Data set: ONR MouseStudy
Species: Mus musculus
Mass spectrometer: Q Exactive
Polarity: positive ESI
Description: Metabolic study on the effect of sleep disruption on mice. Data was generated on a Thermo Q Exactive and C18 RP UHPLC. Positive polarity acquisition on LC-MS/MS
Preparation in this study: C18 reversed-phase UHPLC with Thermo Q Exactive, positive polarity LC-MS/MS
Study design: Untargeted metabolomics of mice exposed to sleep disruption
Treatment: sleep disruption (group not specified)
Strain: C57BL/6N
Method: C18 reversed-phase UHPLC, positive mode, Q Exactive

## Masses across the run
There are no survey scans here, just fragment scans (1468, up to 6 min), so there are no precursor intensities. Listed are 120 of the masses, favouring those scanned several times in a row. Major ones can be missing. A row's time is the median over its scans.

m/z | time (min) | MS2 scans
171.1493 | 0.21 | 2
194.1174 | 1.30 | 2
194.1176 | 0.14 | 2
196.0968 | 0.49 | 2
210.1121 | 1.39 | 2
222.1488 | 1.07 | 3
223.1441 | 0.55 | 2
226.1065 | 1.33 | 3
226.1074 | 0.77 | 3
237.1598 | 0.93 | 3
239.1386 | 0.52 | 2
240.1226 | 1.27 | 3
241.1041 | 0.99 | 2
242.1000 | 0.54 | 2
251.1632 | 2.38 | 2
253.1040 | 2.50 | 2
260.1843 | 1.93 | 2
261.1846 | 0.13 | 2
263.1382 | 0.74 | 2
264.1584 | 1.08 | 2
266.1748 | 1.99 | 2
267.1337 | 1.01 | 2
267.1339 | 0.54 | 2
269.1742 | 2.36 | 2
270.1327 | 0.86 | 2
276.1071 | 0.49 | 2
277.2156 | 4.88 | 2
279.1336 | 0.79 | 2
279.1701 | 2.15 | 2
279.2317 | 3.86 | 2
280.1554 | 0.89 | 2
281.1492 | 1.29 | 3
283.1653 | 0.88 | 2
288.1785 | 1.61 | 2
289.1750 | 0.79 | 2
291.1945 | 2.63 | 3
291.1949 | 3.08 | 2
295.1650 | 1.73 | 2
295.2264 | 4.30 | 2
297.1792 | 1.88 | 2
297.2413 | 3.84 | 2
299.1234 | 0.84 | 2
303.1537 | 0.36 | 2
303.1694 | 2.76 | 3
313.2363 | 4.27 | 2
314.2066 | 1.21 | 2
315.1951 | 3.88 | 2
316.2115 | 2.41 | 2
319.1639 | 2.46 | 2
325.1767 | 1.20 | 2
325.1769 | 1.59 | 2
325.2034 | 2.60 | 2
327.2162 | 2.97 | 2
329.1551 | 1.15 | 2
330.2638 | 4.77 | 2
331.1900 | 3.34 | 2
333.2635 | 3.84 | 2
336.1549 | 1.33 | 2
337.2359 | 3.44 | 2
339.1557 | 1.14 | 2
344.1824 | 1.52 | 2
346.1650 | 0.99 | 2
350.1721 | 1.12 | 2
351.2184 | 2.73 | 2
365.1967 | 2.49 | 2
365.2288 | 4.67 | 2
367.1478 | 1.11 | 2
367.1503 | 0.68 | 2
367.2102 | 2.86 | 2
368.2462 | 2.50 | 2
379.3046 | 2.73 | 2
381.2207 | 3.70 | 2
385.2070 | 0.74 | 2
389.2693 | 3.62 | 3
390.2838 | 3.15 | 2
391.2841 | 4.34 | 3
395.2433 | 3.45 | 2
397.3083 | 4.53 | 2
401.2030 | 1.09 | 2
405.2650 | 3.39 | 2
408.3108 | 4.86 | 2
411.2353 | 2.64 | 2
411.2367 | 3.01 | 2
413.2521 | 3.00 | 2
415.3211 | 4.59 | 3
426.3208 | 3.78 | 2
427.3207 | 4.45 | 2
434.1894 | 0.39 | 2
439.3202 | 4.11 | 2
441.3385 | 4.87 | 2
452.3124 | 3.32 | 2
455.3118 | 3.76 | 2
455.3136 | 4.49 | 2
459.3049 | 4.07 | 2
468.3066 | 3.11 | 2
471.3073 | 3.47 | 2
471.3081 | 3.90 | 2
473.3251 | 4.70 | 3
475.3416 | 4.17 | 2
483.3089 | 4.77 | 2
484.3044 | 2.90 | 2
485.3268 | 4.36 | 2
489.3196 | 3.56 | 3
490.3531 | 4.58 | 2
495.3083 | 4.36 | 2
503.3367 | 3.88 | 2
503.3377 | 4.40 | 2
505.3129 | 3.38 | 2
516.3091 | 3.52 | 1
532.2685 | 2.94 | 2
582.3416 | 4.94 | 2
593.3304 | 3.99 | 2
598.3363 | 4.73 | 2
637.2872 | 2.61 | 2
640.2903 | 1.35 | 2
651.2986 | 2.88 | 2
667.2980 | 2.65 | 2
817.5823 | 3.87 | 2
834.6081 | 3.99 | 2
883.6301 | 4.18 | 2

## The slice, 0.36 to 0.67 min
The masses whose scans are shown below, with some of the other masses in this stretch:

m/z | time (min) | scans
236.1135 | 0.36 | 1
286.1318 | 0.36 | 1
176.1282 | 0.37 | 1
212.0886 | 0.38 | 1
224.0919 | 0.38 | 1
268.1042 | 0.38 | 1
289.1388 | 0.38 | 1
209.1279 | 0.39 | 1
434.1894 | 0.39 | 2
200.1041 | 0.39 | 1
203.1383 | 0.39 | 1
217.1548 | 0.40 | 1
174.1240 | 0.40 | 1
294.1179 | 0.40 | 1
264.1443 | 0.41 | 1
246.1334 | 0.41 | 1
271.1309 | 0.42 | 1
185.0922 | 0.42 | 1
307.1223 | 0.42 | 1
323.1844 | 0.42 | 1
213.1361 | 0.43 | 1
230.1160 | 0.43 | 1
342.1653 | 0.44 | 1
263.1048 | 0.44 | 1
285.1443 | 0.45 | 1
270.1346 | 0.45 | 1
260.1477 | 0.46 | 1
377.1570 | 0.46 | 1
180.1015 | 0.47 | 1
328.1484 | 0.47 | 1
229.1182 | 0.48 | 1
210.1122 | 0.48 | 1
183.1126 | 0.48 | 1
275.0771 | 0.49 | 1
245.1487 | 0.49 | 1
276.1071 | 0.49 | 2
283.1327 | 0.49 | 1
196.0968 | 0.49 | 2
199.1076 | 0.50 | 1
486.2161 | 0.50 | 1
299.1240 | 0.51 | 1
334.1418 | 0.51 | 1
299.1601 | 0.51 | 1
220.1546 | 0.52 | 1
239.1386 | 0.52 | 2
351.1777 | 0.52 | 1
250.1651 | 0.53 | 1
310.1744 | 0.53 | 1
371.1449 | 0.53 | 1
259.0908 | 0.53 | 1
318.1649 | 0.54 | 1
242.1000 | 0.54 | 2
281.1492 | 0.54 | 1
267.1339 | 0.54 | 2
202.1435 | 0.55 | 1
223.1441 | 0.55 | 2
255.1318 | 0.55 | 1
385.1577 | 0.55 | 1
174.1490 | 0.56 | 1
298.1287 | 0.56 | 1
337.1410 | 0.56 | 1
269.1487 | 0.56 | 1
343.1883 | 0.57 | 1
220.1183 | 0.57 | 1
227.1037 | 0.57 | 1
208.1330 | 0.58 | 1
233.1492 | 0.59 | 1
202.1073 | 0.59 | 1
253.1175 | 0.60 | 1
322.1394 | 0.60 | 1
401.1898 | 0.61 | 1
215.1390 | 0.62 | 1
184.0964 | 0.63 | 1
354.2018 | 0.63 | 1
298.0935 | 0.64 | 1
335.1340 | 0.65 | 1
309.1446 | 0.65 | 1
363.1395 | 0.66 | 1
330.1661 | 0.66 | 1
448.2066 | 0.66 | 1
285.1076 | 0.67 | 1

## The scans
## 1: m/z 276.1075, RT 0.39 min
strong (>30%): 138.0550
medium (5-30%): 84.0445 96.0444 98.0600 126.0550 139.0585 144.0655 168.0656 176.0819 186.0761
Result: [M+H-H2O]+ of C11H19NO8, probably N-Acetylmuramic Acid, CC(=O)NC1C(O)OC(CO)C(O)C1OC(C)C(=O)O. Estimated probability 0.75. Class: Organooxygen compounds.
Ranked candidates: 0.75 N-Acetylmuramic Acid, CC(=O)NC1C(O)OC(CO)C(O)C1OC(C)C(=O)O as [M+H-H2O]+; 0.13 CC(O)=NC1C2OCC(O2)C(O)C1OC(C)C(=O)O as [M+H]+; 0.12 other
Peak assignments: m/z 84.0445 C4H6NO+; m/z 96.0444 C5H6NO+; m/z 98.0600 C5H8NO+; m/z 126.0550 C6H8NO2+; m/z 138.0550 C7H8NO2+; m/z 144.0655 C6H10NO3+; m/z 168.0656 C8H10NO3+; m/z 186.0761 C8H12NO4+ (loss of C3H6O3)

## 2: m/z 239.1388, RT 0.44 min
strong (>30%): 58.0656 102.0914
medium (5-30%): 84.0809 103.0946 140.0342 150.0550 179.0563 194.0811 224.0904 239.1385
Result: Ion formula C12H19N2O3+; adduct and structure open. A better scan would help confirm this. Estimated probability 0.97.
Peak assignments: m/z 58.0656 C3H8N+; m/z 84.0809 C5H10N+; m/z 102.0914 C5H12NO+; m/z 140.0342 C6H6NO3+ (loss of C6H13N); m/z 150.0550 C8H8NO2+ (loss of C4H11NO); m/z 194.0811 C10H12NO3+ (loss of C2H7N); m/z 239.1385 C12H19N2O3+ precursor

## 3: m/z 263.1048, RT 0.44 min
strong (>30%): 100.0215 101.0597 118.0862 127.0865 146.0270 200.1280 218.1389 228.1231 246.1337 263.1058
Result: By mass alone: 118.0862 C5H12NO2+. No confident formula. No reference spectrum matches.

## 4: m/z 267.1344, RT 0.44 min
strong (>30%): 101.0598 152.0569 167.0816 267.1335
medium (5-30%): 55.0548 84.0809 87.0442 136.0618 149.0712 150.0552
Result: Best ion formula, uncertain: C13H19N2O4+. This ion alone may not settle the call. Estimated probability 0.80.
Peak assignments: m/z 55.0548 C4H7+; m/z 84.0809 C5H10N+; m/z 87.0442 C4H7O2+; m/z 101.0598 C5H9O2+; m/z 149.0712 C8H9N2O+; m/z 150.0552 C8H8NO2+; m/z 167.0816 C8H11N2O2+; m/z 267.1335 C13H19N2O4+ precursor

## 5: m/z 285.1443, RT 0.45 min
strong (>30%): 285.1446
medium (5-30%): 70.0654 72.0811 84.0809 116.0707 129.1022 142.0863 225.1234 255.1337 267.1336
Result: Ion formula C13H21N2O5+; adduct and structure open. Estimated probability 0.99.
Peak assignments: m/z 70.0654 C4H8N+; m/z 72.0811 C4H10N+; m/z 84.0809 C5H10N+; m/z 116.0707 C5H10NO2+; m/z 129.1022 C6H13N2O+; m/z 142.0863 C7H12NO2+; m/z 225.1234 C11H17N2O3+ (loss of C2H4O2); m/z 255.1337 C12H19N2O4+ (loss of CH2O); m/z 267.1336 C13H19N2O4+ (loss of H2O); m/z 285.1446 C13H21N2O5+ precursor

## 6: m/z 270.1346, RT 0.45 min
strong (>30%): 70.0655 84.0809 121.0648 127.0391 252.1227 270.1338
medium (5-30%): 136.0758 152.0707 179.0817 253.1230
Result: By mass alone: 152.0707 C8H10NO2+, 136.0758 C8H10NO+, 127.0391 C6H7O3+, 84.0809 C5H10N+, 70.0655 C4H8N+. Candidate ion formulas, none certain: C13H20NO5+ 0.42. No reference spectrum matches.

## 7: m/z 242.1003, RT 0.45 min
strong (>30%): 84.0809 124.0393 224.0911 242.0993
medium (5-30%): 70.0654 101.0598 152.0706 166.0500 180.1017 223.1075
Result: Best ion formula, uncertain: C9H17NNaO5+. A better scan would help confirm this.

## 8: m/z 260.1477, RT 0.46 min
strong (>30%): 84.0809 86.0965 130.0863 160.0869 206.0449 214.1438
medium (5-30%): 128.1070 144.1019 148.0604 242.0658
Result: By mass alone: 86.0965 C5H12N+, 84.0809 C5H10N+. Candidate ion formulas, none certain: C12H22NO5+ 0.43. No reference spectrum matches.

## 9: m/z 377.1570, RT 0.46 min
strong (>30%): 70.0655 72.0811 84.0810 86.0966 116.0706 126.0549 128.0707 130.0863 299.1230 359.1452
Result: Candidate ion formulas, none certain: C15H25N2O9+ 0.55. The first would be C15H24N2O9 as [M+H]+. Assuming C15H25N2O9+: assigned ions: 359.1452 C15H23N2O8+, 299.1230 C13H19N2O6+, 130.0863 C6H12NO2+, 128.0707 C6H10NO2+, 126.0549 C6H8NO2+, 116.0706 C5H10NO2+, 86.0966 C5H12N+, 84.0810 C5H10N+, 72.0811 C4H10N+, 70.0655 C4H8N+. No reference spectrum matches.

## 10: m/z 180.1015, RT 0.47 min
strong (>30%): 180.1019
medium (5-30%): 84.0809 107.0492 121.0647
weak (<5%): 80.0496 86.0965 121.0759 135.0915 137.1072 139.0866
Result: Ion formula C10H14NO2+; adduct and structure open. Estimated probability 0.99.
Peak assignments: m/z 80.0496 C5H6N+; m/z 84.0809 C5H10N+ (loss of C5H4O2); m/z 107.0492 C7H7O+ (loss of C3H7NO); m/z 121.0647 C8H9O+ (loss of C2H5NO); m/z 180.1019 C10H14NO2+ precursor

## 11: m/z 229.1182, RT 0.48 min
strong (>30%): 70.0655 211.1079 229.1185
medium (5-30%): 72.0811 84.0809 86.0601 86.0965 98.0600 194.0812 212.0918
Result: Ion formula C10H17N2O4+; adduct and structure open. Estimated probability 0.99.
Peak assignments: m/z 70.0655 C4H8N+; m/z 72.0811 C4H10N+; m/z 84.0809 C5H10N+; m/z 86.0601 C4H8NO+; m/z 86.0965 C5H12N+; m/z 98.0600 C5H8NO+; m/z 194.0812 C10H12NO3+ (loss of H2O + NH3); m/z 211.1079 C10H15N2O3+ (loss of H2O); m/z 212.0918 C10H14NO4+ (loss of NH3); m/z 229.1185 C10H17N2O4+ precursor

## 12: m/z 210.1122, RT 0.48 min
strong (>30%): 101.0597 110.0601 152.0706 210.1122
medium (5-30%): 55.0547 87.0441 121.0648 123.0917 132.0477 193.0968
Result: Ion formula C11H16NO3+; adduct and structure open. Estimated probability 0.92.
Peak assignments: m/z 55.0547 C4H7+; m/z 87.0441 C4H7O2+; m/z 101.0597 C5H9O2+; m/z 110.0601 C6H8NO+; m/z 121.0648 C8H9O+ (loss of C3H7NO2); m/z 152.0706 C8H10NO2+ (loss of C3H6O); m/z 210.1122 C11H16NO3+ precursor

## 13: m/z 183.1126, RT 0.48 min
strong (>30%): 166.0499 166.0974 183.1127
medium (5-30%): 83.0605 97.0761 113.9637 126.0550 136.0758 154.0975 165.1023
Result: Best ion formula, uncertain: C9H15N2O2+. The call may need more than this one scan. Estimated probability 0.81.
Peak assignments: m/z 83.0605 C4H7N2+; m/z 97.0761 C5H9N2+ (loss of C4H6O2); m/z 126.0550 C6H8NO2+ (loss of C3H7N); m/z 136.0758 C8H10NO+ (loss of CH5NO); m/z 165.1023 C9H13N2O+ (loss of H2O); m/z 183.1127 C9H15N2O2+ precursor

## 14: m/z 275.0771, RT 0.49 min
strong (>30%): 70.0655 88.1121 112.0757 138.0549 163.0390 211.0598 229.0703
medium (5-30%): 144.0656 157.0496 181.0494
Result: By mass alone: 144.0656 C6H10NO3+, 70.0655 C4H8N+. No confident formula. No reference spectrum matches.

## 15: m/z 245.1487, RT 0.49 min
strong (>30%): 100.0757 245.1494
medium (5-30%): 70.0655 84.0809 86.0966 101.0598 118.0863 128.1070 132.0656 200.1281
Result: Ion formula C11H21N2O4+; adduct and structure open. Estimated probability 1.00.
Peak assignments: m/z 70.0655 C4H8N+; m/z 84.0809 C5H10N+; m/z 86.0966 C5H12N+; m/z 100.0757 C5H10NO+; m/z 101.0598 C5H9O2+; m/z 118.0863 C5H12NO2+; m/z 128.1070 C7H14NO+; m/z 132.0656 C5H10NO3+; m/z 200.1281 C10H18NO3+ (loss of CH3NO); m/z 245.1494 C11H21N2O4+ precursor

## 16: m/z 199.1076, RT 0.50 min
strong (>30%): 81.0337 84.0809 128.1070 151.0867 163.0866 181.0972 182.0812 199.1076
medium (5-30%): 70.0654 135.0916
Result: Ion formula C9H15N2O3+; adduct and structure open. Estimated probability 0.98.
Peak assignments: m/z 70.0654 C4H8N+; m/z 81.0337 C5H5O+; m/z 84.0809 C5H10N+; m/z 128.1070 C7H14NO+ (loss of C2HNO2); m/z 135.0916 C8H11N2+ (loss of CH2O2 + H2O); m/z 151.0867 C8H11N2O+ (loss of CH4O2); m/z 163.0866 C9H11N2O+ (loss of 2 H2O); m/z 181.0972 C9H13N2O2+ (loss of H2O); m/z 182.0812 C9H12NO3+ (loss of NH3); m/z 199.1076 C9H15N2O3+ precursor

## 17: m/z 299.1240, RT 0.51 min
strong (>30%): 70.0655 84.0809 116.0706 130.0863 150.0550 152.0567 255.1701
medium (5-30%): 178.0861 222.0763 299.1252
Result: Ion formula C13H19N2O6+; adduct and structure open. A better scan would help confirm this. Estimated probability 0.94.
Peak assignments: m/z 70.0655 C4H8N+; m/z 84.0809 C5H10N+; m/z 116.0706 C5H10NO2+; m/z 130.0863 C6H12NO2+; m/z 150.0550 C8H8NO2+; m/z 178.0861 C10H12NO2+; m/z 222.0763 C11H12NO4+ (loss of C2H7NO2); m/z 299.1252 C13H19N2O6+ precursor

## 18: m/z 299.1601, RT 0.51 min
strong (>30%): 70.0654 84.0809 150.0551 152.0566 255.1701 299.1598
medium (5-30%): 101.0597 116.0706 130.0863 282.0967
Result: Best ion formula, uncertain: C14H23N2O5+. This ion alone may not settle the call. Estimated probability 0.73.
Peak assignments: m/z 70.0654 C4H8N+; m/z 84.0809 C5H10N+; m/z 101.0597 C5H9O2+; m/z 116.0706 C5H10NO2+; m/z 130.0863 C6H12NO2+; m/z 150.0551 C8H8NO2+; m/z 255.1701 C13H23N2O3+ (loss of CO2); m/z 299.1598 C14H23N2O5+ precursor

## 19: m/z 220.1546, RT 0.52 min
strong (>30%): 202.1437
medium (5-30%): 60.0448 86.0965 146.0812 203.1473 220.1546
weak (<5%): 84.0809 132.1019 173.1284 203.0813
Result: Ion C10H22NO4+, likely [M+H]+ of C10H21NO4; structure open. Estimated probability 0.96.
Peak assignments: m/z 60.0448 C2H6NO+; m/z 86.0965 C5H12N+; m/z 132.1019 C6H14NO2+ (loss of C4H8O2); m/z 146.0812 C6H12NO3+ (loss of C4H10O); m/z 202.1437 C10H20NO3+ (loss of H2O); m/z 220.1546 C10H22NO4+ precursor

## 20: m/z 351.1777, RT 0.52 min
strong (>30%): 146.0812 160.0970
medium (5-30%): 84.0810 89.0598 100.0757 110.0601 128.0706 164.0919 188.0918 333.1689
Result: Best ion formula, uncertain: C14H27N2O8+. A better scan would help confirm this. Estimated probability 0.64.
Peak assignments: m/z 84.0810 C5H10N+; m/z 89.0598 C4H9O2+; m/z 100.0757 C5H10NO+; m/z 110.0601 C6H8NO+; m/z 128.0706 C6H10NO2+; m/z 146.0812 C6H12NO3+; m/z 160.0970 C7H14NO3+; m/z 164.0919 C6H14NO4+; m/z 188.0918 C8H14NO4+

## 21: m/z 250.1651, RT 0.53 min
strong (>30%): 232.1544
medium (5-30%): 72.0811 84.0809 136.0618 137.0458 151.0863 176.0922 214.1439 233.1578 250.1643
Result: Ion C11H24NO5+, likely [M+H]+ of C11H23NO5; structure open. Estimated probability 0.92. Class: Organooxygen compounds.
Ranked candidates for C11H23NO5 [M+H]+: 0.24 3-[butyl(methyl)amino]-6-(hydroxymethyl)oxane-2,4,5-triol, CCCCN(C)C1C(O)OC(CO)C(O)C1O; 0.11 3,4,5,6-tetrahydroxy-2-(pentylamino)hexanal, CCCCCNC(C=O)C(O)C(O)C(O)CO; 0.04 CCC(C)N(C)C1C(O)OC(CO)C(O)C1O; 0.61 other
Peak assignments: m/z 72.0811 C4H10N+; m/z 84.0809 C5H10N+; m/z 176.0922 C7H14NO4+ (loss of C4H10O); m/z 214.1439 C11H20NO3+ (loss of 2 H2O); m/z 232.1544 C11H22NO4+ (loss of H2O); m/z 250.1643 C11H24NO5+ precursor

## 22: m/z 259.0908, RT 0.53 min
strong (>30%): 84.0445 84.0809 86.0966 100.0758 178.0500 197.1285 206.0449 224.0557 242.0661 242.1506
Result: Best ion formula, uncertain: C10H15N2O6+. Estimated probability 0.77.
Peak assignments: m/z 84.0445 C4H6NO+; m/z 84.0809 C5H10N+; m/z 86.0966 C5H12N+; m/z 100.0758 C5H10NO+; m/z 178.0500 C9H8NO3+; m/z 206.0449 C10H8NO4+ (loss of 2 H2O + NH3); m/z 224.0557 C10H10NO5+ (loss of H2O + NH3); m/z 242.0661 C10H12NO6+ (loss of NH3)

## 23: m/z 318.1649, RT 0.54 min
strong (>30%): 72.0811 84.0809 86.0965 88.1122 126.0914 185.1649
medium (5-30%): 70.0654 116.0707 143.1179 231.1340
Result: Ion C13H24N3O6+, likely [M+H]+ of C13H23N3O6; structure open. Estimated probability 0.76.
Ranked candidates for C13H23N3O6 [M+H]+: 0.14 Leu-Gly-Glu, CC(C)CC(N)C(=O)NCC(=O)NC(CCC(=O)O)C(=O)O; 0.13 Gly-Ile-Glu, CCC(C)C(NC(=O)CN)C(=O)NC(CCC(=O)O)C(=O)O; 0.07 Gly-Leu-Glu, CC(C)CC(NC(=O)CN)C(=O)NC(CCC(=O)O)C(=O)O; 0.05 Ile-Gly-Glu, CCC(C)C(N)C(=O)NCC(=O)NC(CCC(=O)O)C(=O)O; 0.61 other
Peak assignments: m/z 70.0654 C4H8N+; m/z 72.0811 C4H10N+; m/z 84.0809 C5H10N+; m/z 86.0965 C5H12N+; m/z 88.1122 C5H14N+; m/z 116.0707 C5H10NO2+; m/z 126.0914 C7H12NO+; m/z 143.1179 C7H15N2O+; m/z 185.1649 C10H21N2O+; m/z 231.1340 C10H19N2O4+ (loss of C3H5NO2)

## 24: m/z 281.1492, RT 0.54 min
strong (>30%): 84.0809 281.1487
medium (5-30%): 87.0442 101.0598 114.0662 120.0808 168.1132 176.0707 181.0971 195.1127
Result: Ion formula C14H21N2O4+; adduct and structure open. Estimated probability 0.99.
Peak assignments: m/z 84.0809 C5H10N+; m/z 87.0442 C4H7O2+; m/z 101.0598 C5H9O2+; m/z 120.0808 C8H10N+; m/z 176.0707 C10H10NO2+; m/z 181.0971 C9H13N2O2+; m/z 195.1127 C10H15N2O2+ (loss of C4H6O2); m/z 281.1487 C14H21N2O4+ precursor

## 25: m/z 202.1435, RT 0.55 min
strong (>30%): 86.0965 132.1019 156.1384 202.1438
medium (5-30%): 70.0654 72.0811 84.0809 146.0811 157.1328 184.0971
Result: Elutes with scan 19, and the two masses fit one molecule, C10H21NO4, as [M+H]+ there and [M+H-H2O]+ here. The ion is then C10H20NO3+.
Peak assignments: m/z 70.0654 C4H8N+; m/z 72.0811 C4H10N+; m/z 84.0809 C5H10N+; m/z 86.0965 C5H12N+; m/z 132.1019 C6H14NO2+ (loss of C4H6O); m/z 146.0811 C6H12NO3+ (loss of C4H8); m/z 156.1384 C9H18NO+ (loss of CH2O2); m/z 202.1438 C10H20NO3+ precursor

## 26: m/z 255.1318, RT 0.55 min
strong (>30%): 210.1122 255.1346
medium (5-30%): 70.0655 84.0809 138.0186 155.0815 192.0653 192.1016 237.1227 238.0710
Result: Ion formula C12H19N2O4+; adduct and structure open. Estimated probability 0.99.
Peak assignments: m/z 70.0655 C4H8N+; m/z 84.0809 C5H10N+; m/z 138.0186 C6H4NO3+; m/z 155.0815 C7H11N2O2+; m/z 192.0653 C10H10NO3+; m/z 192.1016 C11H14NO2+ (loss of CH5NO2); m/z 210.1122 C11H16NO3+ (loss of CH3NO); m/z 237.1227 C12H17N2O3+ (loss of H2O); m/z 255.1346 C12H19N2O4+ precursor

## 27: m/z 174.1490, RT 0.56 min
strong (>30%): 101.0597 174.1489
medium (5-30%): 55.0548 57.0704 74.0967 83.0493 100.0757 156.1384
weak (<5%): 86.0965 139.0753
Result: Level 3: related to the [M+H]+ ion of 4-aminovaleric acid betaine, CC(CCC(=O)[O-])[N+](C)(C)C, with +CH2 (+14.0157 Da). That gives C9H19NO2 ([M+H]+). The link is tentative.
Peak assignments: m/z 55.0548 C4H7+; m/z 57.0704 C4H9+; m/z 74.0967 C4H12N+; m/z 83.0493 C5H7O+; m/z 100.0757 C5H10NO+ (loss of C4H10O); m/z 101.0597 C5H9O2+ (loss of C4H11N); m/z 174.1489 C9H20NO2+ precursor

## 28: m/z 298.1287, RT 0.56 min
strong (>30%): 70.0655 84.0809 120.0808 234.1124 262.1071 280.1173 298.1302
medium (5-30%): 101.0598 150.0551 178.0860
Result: Ion C14H20NO6+, likely [M+H]+ of C14H19NO6; structure open. Estimated probability 0.94.
Ranked candidates for C14H19NO6 [M+H]+: 0.15 O=C(O)C(Cc1ccccc1)NCC1(O)OCC(O)C1O; 0.13 O=C(O)C(Cc1ccccc1)NCC(=O)C(O)C(O)CO; 0.72 other
Peak assignments: m/z 70.0655 C4H8N+; m/z 84.0809 C5H10N+; m/z 101.0598 C5H9O2+; m/z 120.0808 C8H10N+; m/z 150.0551 C8H8NO2+; m/z 178.0860 C10H12NO2+; m/z 234.1124 C13H16NO3+ (loss of CH2O2 + H2O); m/z 262.1071 C14H16NO4+ (loss of 2 H2O); m/z 280.1173 C14H18NO5+ (loss of H2O); m/z 298.1302 C14H20NO6+ precursor

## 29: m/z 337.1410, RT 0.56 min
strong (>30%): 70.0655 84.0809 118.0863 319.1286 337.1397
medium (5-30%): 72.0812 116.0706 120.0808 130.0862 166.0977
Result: Best ion formula, uncertain: C16H21N2O6+. Estimated probability 0.73.
Peak assignments: m/z 70.0655 C4H8N+; m/z 72.0812 C4H10N+; m/z 84.0809 C5H10N+; m/z 116.0706 C5H10NO2+; m/z 118.0863 C5H12NO2+; m/z 120.0808 C8H10N+; m/z 130.0862 C6H12NO2+; m/z 319.1286 C16H19N2O5+ (loss of H2O); m/z 337.1397 C16H21N2O6+ precursor

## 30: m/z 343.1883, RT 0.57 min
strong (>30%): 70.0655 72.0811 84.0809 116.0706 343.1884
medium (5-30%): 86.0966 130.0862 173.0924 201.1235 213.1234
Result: By mass alone: 116.0706 C5H10NO2+, 86.0966 C5H12N+, 84.0809 C5H10N+, 72.0811 C4H10N+, 70.0655 C4H8N+. No confident formula. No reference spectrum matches.

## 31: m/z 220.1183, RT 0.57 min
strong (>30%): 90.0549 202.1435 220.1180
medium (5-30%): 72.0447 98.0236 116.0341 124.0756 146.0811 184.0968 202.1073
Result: [M+H]+, C9H17NO5, CC(C)(CO)C(O)C(=O)NCCC(=O)O, pantothenic acid [level 2]. Compound class: Organic oxygen compounds / Organooxygen compounds.
Peak assignments: m/z 72.0447 C3H6NO+; m/z 90.0549 C3H8NO2+; m/z 98.0236 C4H4NO2+; m/z 116.0341 C4H6NO3+ (piece *C(=O)NCCC(=O)O); m/z 124.0756 C7H10NO+; m/z 184.0968 C9H14NO3+ (loss of 2 H2O); m/z 202.1073 C9H16NO4+ (loss of H2O); m/z 220.1180 C9H18NO5+ precursor

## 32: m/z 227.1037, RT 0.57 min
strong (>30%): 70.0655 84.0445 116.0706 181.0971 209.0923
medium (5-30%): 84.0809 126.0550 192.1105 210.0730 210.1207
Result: Tentative: PyroGlu-Pro (C10H14N2O4, [M+H]+), O=C1CCC(C(=O)N2CCCC2C(=O)O)N1, or a close isomer. Belongs to Organic acids and derivatives / Carboxylic acids and derivatives.
Peak assignments: m/z 70.0655 C4H8N+; m/z 84.0445 C4H6NO+; m/z 84.0809 C5H10N+; m/z 116.0706 C5H10NO2+; m/z 181.0971 C9H13N2O2+ (loss of CH2O2); m/z 209.0923 C10H13N2O3+ (loss of H2O)

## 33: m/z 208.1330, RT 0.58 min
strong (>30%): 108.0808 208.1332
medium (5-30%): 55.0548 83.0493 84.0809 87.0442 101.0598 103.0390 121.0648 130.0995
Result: Ion formula C12H18NO2+; adduct and structure open. Estimated probability 1.00.
Peak assignments: m/z 55.0548 C4H7+; m/z 83.0493 C5H7O+; m/z 84.0809 C5H10N+; m/z 87.0442 C4H7O2+; m/z 101.0598 C5H9O2+; m/z 108.0808 C7H10N+; m/z 121.0648 C8H9O+ (loss of C4H9NO); m/z 208.1332 C12H18NO2+ precursor

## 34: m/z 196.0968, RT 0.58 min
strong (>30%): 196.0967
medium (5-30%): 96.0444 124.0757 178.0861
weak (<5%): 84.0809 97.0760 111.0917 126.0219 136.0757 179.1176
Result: Ion formula C10H14NO3+; adduct and structure open. Estimated probability 1.00.
Peak assignments: m/z 84.0809 C5H10N+; m/z 96.0444 C5H6NO+; m/z 124.0757 C7H10NO+ (loss of C3H4O2); m/z 136.0757 C8H10NO+ (loss of C2H4O2); m/z 178.0861 C10H12NO2+ (loss of H2O); m/z 196.0967 C10H14NO3+ precursor

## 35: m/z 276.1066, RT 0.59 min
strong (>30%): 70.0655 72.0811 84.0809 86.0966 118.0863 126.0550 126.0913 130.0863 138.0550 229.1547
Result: Ion formula C11H18NO7+; adduct and structure open. Estimated probability 1.00.
Ranked candidates: 0.28 N-Acetylmuramic Acid, CC(=O)NC1C(O)OC(CO)C(O)C1OC(C)C(=O)O as [M+H-H2O]+; 0.25 CC(O)=NC1C2OCC(O2)C(O)C1OC(C)C(=O)O as [M+H]+; 0.23 C=CC(=O)N(C(C)=O)C1C(O)OC(CO)C(O)C1O as [M+H]+; 0.24 other
Peak assignments: m/z 70.0655 C4H8N+; m/z 72.0811 C4H10N+; m/z 84.0809 C5H10N+; m/z 86.0966 C5H12N+; m/z 118.0863 C5H12NO2+; m/z 126.0550 C6H8NO2+; m/z 126.0913 C7H12NO+; m/z 130.0863 C6H12NO2+; m/z 138.0550 C7H8NO2+

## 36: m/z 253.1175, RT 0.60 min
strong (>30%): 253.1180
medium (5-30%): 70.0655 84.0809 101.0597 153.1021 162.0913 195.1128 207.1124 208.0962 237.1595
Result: The ion is best explained as C12H17N2O4+.
Peak assignments: m/z 70.0655 C4H8N+; m/z 84.0809 C5H10N+; m/z 101.0597 C5H9O2+; m/z 153.1021 C8H13N2O+; m/z 162.0913 C10H12NO+ (loss of C2H5NO3); m/z 195.1128 C10H15N2O2+ (loss of C2H2O2); m/z 207.1124 C11H15N2O2+ (loss of CH2O2); m/z 208.0962 C11H14NO3+ (loss of CH3NO); m/z 253.1180 C12H17N2O4+ precursor

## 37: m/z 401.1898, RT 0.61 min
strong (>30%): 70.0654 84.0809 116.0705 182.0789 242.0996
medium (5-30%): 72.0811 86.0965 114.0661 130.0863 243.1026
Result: By mass alone: 130.0863 C6H12NO2+, 116.0705 C5H10NO2+, 114.0661 C4H8N3O+, 86.0965 C5H12N+, 84.0809 C5H10N+, 72.0811 C4H10N+, 70.0654 C4H8N+. No confident formula. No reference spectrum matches.

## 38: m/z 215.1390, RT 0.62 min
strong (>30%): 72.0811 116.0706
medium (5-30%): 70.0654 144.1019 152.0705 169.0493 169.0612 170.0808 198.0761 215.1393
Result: C10H18N2O3, [M+H]+: Valylproline or an isomer (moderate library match). CC(C)C(N)C(=O)N1CCCC1C(=O)O. Compound class: Organic acids and derivatives > Carboxylic acids and derivatives.
Peak assignments: m/z 70.0654 C4H8N+; m/z 72.0811 C4H10N+; m/z 116.0706 C5H10NO2+ (loss of C5H9NO); m/z 152.0705 C8H10NO2+; m/z 170.0808 C8H12NO3+ (loss of C2H7N); m/z 215.1393 C10H19N2O3+ precursor

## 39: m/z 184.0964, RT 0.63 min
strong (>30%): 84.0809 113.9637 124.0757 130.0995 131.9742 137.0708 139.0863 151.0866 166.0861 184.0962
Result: Ion formula C9H14NO3+; adduct and structure open. May be an in-source fragment.

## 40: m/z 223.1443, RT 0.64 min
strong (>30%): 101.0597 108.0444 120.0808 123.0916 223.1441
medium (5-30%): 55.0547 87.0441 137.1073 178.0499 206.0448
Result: Best ion formula, uncertain: C12H19N2O2+. Estimated probability 0.74.
Peak assignments: m/z 55.0547 C4H7+; m/z 87.0441 C4H7O2+; m/z 101.0597 C5H9O2+; m/z 108.0444 C6H6NO+; m/z 120.0808 C8H10N+; m/z 123.0916 C7H11N2+; m/z 137.1073 C8H13N2+ (loss of C4H6O2); m/z 223.1441 C12H19N2O2+ precursor

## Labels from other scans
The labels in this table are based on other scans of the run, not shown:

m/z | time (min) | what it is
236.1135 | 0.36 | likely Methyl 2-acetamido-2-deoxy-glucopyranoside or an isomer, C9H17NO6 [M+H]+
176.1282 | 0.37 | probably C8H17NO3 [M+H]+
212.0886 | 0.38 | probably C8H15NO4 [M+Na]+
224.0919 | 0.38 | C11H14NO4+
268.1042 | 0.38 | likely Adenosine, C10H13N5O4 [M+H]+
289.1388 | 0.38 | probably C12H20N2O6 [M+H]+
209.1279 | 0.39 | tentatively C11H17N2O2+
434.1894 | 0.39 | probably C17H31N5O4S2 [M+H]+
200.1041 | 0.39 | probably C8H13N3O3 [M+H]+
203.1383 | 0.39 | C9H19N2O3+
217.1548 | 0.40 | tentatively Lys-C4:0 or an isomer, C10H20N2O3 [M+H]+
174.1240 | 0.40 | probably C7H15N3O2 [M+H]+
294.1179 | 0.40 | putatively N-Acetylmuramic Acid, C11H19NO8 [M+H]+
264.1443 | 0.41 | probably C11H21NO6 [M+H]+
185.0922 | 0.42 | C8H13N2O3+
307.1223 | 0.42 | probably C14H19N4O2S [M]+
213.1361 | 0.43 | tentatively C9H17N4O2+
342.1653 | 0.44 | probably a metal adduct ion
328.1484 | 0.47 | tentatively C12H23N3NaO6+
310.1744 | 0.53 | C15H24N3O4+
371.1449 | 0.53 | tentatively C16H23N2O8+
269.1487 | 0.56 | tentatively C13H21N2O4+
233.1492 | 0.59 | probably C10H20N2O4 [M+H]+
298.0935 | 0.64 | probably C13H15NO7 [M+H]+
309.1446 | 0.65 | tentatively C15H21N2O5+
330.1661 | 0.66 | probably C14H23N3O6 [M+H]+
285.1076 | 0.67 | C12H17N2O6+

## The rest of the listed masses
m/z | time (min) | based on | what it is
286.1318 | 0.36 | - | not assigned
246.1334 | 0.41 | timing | probably [M+H-H2O]+ of the molecule that gives 264.1443 (C11H21NO6)
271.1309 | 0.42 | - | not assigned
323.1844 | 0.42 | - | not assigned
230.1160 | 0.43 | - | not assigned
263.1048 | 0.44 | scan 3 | not assigned
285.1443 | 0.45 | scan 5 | C13H21N2O5+
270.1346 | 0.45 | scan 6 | not assigned
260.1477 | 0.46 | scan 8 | not assigned
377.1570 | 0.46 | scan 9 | not assigned
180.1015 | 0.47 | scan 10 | C10H14NO2+
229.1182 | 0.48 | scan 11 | C10H17N2O4+
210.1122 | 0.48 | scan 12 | C11H16NO3+
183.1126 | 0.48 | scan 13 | tentatively C9H15N2O2+
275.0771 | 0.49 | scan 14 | not assigned
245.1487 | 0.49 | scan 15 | C11H21N2O4+
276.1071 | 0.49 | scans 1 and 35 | likely N-Acetylmuramic Acid, C11H19NO8 [M+H-H2O]+
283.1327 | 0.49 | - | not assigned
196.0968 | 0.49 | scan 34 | C10H14NO3+
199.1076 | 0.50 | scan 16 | C9H15N2O3+
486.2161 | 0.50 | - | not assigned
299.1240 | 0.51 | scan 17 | probably C13H19N2O6+
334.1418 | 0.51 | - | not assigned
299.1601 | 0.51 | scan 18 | tentatively C14H23N2O5+
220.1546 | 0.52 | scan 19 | probably C10H21NO4 [M+H]+
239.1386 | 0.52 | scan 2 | probably C12H19N2O3+
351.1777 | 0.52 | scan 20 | tentatively C14H27N2O8+
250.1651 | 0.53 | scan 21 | probably C11H23NO5 [M+H]+
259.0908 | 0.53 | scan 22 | tentatively C10H15N2O6+
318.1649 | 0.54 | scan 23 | probably C13H23N3O6 [M+H]+
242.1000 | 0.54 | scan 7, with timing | probably [M+Na]+ of the molecule that gives 220.1183 (putatively pantothenic acid)
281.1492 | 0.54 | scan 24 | C14H21N2O4+
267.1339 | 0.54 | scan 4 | tentatively C13H19N2O4+
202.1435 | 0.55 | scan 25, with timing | probably [M+H-H2O]+ of the molecule that gives 220.1546 (C10H21NO4)
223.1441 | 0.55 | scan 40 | tentatively C12H19N2O2+
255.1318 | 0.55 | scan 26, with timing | C12H19N2O4+, though it may just be [M+Na]+ of the molecule that gives 233.1492 (C10H20N2O4)
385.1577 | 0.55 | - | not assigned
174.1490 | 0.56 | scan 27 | probably C9H19NO2 [M+H]+
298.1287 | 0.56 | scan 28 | probably C14H19NO6 [M+H]+
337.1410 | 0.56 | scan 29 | tentatively C16H21N2O6+
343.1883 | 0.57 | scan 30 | not assigned
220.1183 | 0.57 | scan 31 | putatively pantothenic acid, C9H17NO5 [M+H]+
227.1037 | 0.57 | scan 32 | tentatively PyroGlu-Pro or an isomer, C10H14N2O4 [M+H]+
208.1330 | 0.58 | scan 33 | C12H18NO2+
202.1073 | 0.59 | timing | probably [M+H-H2O]+ of the molecule that gives 220.1183 (putatively pantothenic acid)
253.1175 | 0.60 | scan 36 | C12H17N2O4+
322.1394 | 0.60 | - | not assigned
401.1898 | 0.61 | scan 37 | not assigned
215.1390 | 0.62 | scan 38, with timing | tentatively Valylproline or an isomer, C10H18N2O3 [M+H]+, though it may just be [M+H-H2O]+ of the molecule that gives 233.1492 (C10H20N2O4)
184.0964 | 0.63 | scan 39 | probably C9H14NO3+
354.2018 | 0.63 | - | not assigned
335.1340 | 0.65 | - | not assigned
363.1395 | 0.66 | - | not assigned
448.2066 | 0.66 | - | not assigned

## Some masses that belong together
- At 0.41 min, 2 masses probably come from one molecule, C11H21NO6: 264.1443 [M+H]+ and 246.1334 [M+H-H2O]+.
- At 0.52 min, 2 masses probably come from one molecule, C10H21NO4: 220.1546 [M+H]+ and 202.1435 [M+H-H2O]+.
- At 0.57 min, 3 masses probably come from one molecule, putatively pantothenic acid (C9H17NO5): 220.1183 [M+H]+, 242.1000 [M+Na]+ and 202.1073 [M+H-H2O]+.